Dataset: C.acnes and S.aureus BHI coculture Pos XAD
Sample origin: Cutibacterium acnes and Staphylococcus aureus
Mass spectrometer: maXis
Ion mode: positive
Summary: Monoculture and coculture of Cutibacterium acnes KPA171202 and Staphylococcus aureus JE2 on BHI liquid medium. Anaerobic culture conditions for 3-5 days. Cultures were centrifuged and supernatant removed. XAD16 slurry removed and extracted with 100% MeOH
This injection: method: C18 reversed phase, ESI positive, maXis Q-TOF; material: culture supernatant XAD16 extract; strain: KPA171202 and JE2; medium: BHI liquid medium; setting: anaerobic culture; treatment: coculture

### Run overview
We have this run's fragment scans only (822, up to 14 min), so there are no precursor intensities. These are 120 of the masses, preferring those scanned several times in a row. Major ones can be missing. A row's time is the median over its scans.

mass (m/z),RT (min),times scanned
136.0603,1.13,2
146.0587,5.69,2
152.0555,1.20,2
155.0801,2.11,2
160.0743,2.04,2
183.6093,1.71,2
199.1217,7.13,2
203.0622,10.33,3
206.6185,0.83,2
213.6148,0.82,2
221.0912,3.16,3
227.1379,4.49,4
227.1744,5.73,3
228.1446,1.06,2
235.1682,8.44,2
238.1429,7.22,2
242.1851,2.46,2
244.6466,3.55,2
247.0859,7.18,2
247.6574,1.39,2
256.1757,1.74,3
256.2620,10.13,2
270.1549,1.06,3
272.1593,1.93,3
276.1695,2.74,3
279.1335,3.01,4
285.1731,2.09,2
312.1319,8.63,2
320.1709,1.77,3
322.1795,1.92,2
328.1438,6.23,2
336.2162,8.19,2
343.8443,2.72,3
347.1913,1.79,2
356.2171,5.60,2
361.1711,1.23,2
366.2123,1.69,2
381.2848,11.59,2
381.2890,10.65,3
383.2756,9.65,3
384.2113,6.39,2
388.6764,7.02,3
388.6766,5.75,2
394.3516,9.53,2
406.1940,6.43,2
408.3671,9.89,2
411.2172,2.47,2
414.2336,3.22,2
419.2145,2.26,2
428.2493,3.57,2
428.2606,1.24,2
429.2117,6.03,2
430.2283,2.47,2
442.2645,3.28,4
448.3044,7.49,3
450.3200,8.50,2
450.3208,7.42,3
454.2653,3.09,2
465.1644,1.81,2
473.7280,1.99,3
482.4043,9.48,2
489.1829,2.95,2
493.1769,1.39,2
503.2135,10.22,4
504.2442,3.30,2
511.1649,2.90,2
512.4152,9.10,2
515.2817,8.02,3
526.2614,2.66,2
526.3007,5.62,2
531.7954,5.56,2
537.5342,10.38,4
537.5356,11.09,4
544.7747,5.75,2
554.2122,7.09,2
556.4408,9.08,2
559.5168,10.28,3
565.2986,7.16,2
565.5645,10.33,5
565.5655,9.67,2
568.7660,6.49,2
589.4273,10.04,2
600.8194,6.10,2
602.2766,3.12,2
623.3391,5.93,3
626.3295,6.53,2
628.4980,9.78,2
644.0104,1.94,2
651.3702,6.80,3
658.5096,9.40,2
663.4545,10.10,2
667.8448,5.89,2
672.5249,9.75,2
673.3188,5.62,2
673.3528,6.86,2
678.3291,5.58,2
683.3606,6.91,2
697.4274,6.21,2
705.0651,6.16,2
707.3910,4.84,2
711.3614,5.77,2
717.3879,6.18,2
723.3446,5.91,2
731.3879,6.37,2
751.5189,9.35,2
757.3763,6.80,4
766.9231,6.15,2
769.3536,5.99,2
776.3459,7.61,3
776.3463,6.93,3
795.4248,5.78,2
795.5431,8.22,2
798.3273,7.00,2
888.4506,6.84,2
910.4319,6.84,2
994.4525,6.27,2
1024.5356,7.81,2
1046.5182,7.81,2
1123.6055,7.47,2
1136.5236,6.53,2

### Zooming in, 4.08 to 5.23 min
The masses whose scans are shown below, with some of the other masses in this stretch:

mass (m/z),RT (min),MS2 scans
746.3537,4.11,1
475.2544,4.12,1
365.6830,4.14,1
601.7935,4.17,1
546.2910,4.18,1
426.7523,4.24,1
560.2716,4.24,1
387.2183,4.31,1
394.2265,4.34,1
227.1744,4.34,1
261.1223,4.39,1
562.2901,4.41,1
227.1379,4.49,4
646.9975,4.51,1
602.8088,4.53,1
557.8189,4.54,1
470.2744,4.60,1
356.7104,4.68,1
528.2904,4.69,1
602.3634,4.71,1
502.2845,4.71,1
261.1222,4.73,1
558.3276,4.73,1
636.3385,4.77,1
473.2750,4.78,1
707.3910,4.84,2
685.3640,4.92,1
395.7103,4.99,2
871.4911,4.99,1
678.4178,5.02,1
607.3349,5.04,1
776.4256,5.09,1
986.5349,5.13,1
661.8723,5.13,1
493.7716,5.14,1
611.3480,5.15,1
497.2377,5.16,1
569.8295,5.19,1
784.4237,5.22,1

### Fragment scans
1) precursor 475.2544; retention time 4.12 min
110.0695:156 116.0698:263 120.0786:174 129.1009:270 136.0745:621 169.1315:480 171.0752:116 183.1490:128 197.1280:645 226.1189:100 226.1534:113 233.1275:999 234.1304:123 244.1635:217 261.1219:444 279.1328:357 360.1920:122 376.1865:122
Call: Ion C24H35N4O6+, likely [M+H]+ of C24H34N4O6; structure open. Class: Polypeptides.
Ranked candidates for C24H34N4O6 [M+H]+: CC(C)C(N)C(=O)N1CCCC1C(=O)NC(Cc1ccc(O)cc1)C(=O)N1CCCC1C(=O)O (in silico): 0.19; something else: 0.81

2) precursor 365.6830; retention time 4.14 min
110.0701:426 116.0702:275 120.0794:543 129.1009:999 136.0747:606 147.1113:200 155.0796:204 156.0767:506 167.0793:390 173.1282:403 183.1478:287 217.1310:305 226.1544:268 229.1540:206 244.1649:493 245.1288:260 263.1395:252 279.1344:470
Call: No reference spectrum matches. Formula: undetermined. Small ions: 136.0747 C8H10NO+, 129.1009 C6H13N2O+, 120.0794 C8H10N+, 116.0702 C5H10NO2+, 110.0701 C5H8N3+. Commonly read as 136.0747 (tyrosine immonium), 120.0794 (phenylalanine immonium), 110.0701 (histidine immonium), though other structures fit.

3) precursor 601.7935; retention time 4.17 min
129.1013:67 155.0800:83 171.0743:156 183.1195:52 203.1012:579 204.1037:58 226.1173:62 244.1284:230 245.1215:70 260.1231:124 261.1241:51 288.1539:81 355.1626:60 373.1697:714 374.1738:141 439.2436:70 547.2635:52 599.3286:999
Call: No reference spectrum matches. Formula: undetermined. Small ions: 171.0743 C7H11N2O3+, 155.0800 C7H11N2O2+, 129.1013 C6H13N2O+.

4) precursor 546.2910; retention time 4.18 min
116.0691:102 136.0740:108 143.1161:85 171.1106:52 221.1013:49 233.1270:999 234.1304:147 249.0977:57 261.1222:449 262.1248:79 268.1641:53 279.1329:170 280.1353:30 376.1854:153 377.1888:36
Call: [M+H]+ of C27H39N5O7; a weak lead is CC(N)C(=O)NC(C(=O)N1CCCC1C(=O)NC(Cc1ccc(O)cc1)C(=O)N1CCCC1C(=O)O)C(C)C or something close to it. Class: Polypeptides.

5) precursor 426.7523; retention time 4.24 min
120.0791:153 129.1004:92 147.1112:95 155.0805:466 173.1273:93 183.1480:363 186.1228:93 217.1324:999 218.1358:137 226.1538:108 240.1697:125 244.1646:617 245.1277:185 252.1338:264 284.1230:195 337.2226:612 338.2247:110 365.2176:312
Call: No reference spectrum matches. Formula: undetermined. Small ions: 173.1273 C8H17N2O2+, 155.0805 C7H11N2O2+, 147.1112 C6H15N2O2+, 120.0791 C8H10N+. Commonly read as 120.0791 (phenylalanine immonium), though other structures fit.

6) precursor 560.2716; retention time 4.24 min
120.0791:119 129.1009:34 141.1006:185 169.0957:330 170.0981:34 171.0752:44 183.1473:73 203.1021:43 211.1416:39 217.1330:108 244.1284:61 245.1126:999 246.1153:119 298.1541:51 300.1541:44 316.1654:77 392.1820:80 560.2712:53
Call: Composition C27H38N5O8+; not identified further.

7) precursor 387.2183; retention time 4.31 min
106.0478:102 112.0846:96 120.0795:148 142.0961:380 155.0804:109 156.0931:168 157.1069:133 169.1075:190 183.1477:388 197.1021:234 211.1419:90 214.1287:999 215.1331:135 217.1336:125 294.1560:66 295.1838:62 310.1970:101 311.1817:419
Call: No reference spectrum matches. Formula: undetermined. Small ions: 157.1069 C6H13N4O+, 155.0804 C7H11N2O2+, 142.0961 C6H12N3O+, 120.0795 C8H10N+.

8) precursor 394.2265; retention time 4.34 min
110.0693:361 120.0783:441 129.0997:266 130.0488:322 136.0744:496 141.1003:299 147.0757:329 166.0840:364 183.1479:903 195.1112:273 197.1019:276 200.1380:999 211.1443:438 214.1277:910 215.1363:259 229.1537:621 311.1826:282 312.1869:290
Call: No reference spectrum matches. Formula: undetermined. Small ions: 136.0744 C8H10NO+, 130.0488 C5H8NO3+. Commonly read as 136.0744 (tyrosine immonium), though other structures fit.

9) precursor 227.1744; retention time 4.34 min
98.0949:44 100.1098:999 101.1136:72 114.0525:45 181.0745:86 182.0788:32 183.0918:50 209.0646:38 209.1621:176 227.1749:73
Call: Best ion formula, uncertain: C12H23N2O2+. The call may need more than this one scan. Much of the strong signal is not assigned to this ion.

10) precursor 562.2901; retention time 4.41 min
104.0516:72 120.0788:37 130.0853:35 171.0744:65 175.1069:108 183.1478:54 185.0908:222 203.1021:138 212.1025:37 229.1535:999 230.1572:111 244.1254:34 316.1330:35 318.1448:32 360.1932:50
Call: Ion C24H44N5O8S+, likely [M+H]+ of C24H43N5O8S; structure open.

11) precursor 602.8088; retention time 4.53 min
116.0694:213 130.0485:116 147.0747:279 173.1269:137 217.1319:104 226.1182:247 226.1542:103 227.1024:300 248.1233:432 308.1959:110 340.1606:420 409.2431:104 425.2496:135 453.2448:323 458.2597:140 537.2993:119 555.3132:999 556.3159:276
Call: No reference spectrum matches. Formula: undetermined. Small ions: 173.1269 C8H17N2O2+, 147.0747 C5H11N2O3+, 130.0485 C5H8NO3+, 116.0694 C5H10NO2+.

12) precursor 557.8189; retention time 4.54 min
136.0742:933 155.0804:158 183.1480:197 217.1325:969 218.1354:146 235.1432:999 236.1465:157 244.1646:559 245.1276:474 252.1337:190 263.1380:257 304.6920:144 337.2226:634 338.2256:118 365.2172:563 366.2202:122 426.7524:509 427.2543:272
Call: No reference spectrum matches. Formula: undetermined. Small ions: 155.0804 C7H11N2O2+.

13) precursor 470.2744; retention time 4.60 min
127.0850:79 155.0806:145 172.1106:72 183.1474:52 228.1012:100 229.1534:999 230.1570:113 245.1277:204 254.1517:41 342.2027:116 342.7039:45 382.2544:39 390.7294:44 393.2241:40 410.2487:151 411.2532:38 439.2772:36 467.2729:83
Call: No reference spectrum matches. Formula: undetermined. Small ions: 172.1106 C12H14N+, 155.0806 C7H11N2O2+.

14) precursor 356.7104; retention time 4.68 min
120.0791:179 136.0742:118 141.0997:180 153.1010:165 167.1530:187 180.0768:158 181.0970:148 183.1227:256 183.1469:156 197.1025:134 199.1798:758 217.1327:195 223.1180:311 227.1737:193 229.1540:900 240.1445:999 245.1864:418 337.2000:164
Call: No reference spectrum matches. Formula: undetermined. Small ions: 153.1010 C8H13N2O+, 136.0742 C8H10NO+, 120.0791 C8H10N+. Commonly read as 120.0791 (phenylalanine immonium), though other structures fit.

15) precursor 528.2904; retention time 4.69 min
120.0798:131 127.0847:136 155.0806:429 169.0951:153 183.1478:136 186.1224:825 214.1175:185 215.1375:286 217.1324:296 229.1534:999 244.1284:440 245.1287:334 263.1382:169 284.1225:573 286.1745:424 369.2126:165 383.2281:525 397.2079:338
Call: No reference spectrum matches. Formula: undetermined. Small ions: 155.0806 C7H11N2O2+, 120.0798 C8H10N+.

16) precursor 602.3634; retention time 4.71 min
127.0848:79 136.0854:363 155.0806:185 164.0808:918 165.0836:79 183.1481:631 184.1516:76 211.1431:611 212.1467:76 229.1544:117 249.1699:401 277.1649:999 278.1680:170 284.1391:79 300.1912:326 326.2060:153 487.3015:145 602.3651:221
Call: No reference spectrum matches. Formula: undetermined. Small ions: 155.0806 C7H11N2O2+, 136.0854 C7H10N3+.

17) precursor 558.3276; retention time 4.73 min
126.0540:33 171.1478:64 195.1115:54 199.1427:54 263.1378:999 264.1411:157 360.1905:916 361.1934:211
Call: Likely CC(C)C(N)C(=O)NC(C(=O)N1CCCC1C(=O)N1CCCC1C(=O)NC(Cc1ccccc1)C(=O)O)C(C)C or a close isomer (C29H43N5O6, [M+H]+). Class: Polypeptides.

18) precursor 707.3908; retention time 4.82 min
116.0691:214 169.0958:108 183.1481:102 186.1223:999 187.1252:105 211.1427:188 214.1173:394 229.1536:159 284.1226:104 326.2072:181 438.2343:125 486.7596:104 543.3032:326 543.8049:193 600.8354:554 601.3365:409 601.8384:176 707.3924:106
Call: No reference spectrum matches. Formula: undetermined. Small ions: 169.0958 C8H13N2O2+, 116.0691 C5H10NO2+.

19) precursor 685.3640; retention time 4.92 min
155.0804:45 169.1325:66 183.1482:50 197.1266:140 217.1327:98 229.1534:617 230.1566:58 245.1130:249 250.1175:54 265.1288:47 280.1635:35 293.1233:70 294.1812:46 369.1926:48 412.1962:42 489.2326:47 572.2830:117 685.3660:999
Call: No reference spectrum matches. Formula: undetermined. Small ions: 169.1325 C9H17N2O+, 155.0804 C7H11N2O2+.

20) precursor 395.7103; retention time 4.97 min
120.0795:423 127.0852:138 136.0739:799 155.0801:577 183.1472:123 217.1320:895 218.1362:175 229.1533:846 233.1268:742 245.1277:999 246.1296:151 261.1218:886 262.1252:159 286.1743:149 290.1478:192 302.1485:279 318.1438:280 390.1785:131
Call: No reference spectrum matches. Formula: undetermined. Small ions: 155.0801 C7H11N2O2+, 120.0795 C8H10N+. Commonly read as 120.0795 (phenylalanine immonium), though other structures fit.

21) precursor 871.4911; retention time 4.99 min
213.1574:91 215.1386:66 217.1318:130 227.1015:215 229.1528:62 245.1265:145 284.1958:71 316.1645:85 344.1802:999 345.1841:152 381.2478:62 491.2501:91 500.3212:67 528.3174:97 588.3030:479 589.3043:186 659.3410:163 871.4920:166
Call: Ion C43H67N8O11+, likely [M+H]+ of C43H66N8O11; structure open.

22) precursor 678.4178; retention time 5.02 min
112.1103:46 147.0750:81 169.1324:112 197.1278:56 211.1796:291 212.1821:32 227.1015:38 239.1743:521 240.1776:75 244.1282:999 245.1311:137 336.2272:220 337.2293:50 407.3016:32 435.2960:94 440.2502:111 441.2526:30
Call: Best ion formula, uncertain: C33H56N7O8+.

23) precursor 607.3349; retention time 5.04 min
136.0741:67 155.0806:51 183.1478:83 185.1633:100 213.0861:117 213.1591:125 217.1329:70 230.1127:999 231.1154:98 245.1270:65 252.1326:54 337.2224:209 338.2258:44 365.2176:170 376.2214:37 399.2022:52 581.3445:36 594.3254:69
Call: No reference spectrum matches. Ranked ion formulas (unconfirmed): C35H47N2O7+, score 0.09. Small ions: 155.0806 C7H11N2O2+.

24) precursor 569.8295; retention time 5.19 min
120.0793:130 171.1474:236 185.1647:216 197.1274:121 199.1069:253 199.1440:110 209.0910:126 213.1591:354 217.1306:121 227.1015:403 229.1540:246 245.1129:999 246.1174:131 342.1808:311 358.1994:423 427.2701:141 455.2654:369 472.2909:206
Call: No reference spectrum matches. Formula: undetermined. Small ions: 120.0793 C8H10N+.

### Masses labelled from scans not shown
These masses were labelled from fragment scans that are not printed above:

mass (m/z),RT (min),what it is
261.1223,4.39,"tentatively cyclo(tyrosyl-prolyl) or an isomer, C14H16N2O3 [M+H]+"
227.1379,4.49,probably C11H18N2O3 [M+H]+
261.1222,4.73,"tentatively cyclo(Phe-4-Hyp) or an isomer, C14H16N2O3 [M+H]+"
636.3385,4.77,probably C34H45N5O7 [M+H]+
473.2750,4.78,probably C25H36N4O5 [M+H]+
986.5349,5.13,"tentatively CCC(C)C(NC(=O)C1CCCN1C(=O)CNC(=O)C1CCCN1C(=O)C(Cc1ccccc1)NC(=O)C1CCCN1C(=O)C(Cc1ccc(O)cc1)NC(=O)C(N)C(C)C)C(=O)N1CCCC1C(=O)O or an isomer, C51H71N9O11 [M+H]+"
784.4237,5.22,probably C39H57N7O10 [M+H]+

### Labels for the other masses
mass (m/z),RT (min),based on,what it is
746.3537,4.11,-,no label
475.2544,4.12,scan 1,probably C24H34N4O6 [M+H]+
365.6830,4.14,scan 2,no label
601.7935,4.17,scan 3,no label
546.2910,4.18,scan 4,"tentatively CC(N)C(=O)NC(C(=O)N1CCCC1C(=O)NC(Cc1ccc(O)cc1)C(=O)N1CCCC1C(=O)O)C(C)C or an isomer, C27H39N5O7 [M+H]+"
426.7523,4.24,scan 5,no label
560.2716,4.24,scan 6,probably C27H38N5O8+
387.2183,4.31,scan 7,no label
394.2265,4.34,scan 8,no label
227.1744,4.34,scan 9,tentatively C12H23N2O2+ (the spectrum may be mixed)
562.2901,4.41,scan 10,probably C24H43N5O8S [M+H]+
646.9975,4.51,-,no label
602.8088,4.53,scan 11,no label
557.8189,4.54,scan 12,no label
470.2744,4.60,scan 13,no label
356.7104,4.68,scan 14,no label
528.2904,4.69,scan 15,no label
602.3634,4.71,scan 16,no label
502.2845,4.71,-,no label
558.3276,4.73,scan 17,"likely CC(C)C(N)C(=O)NC(C(=O)N1CCCC1C(=O)N1CCCC1C(=O)NC(Cc1ccccc1)C(=O)O)C(C)C or an isomer, C29H43N5O6 [M+H]+"
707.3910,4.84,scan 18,no label
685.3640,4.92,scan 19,no label
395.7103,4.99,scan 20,no label
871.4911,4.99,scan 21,probably C43H66N8O11 [M+H]+
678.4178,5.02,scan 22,tentatively C33H56N7O8+
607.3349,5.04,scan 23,no label
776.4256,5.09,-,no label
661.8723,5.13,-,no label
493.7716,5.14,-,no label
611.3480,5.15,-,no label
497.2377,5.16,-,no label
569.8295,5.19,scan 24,no label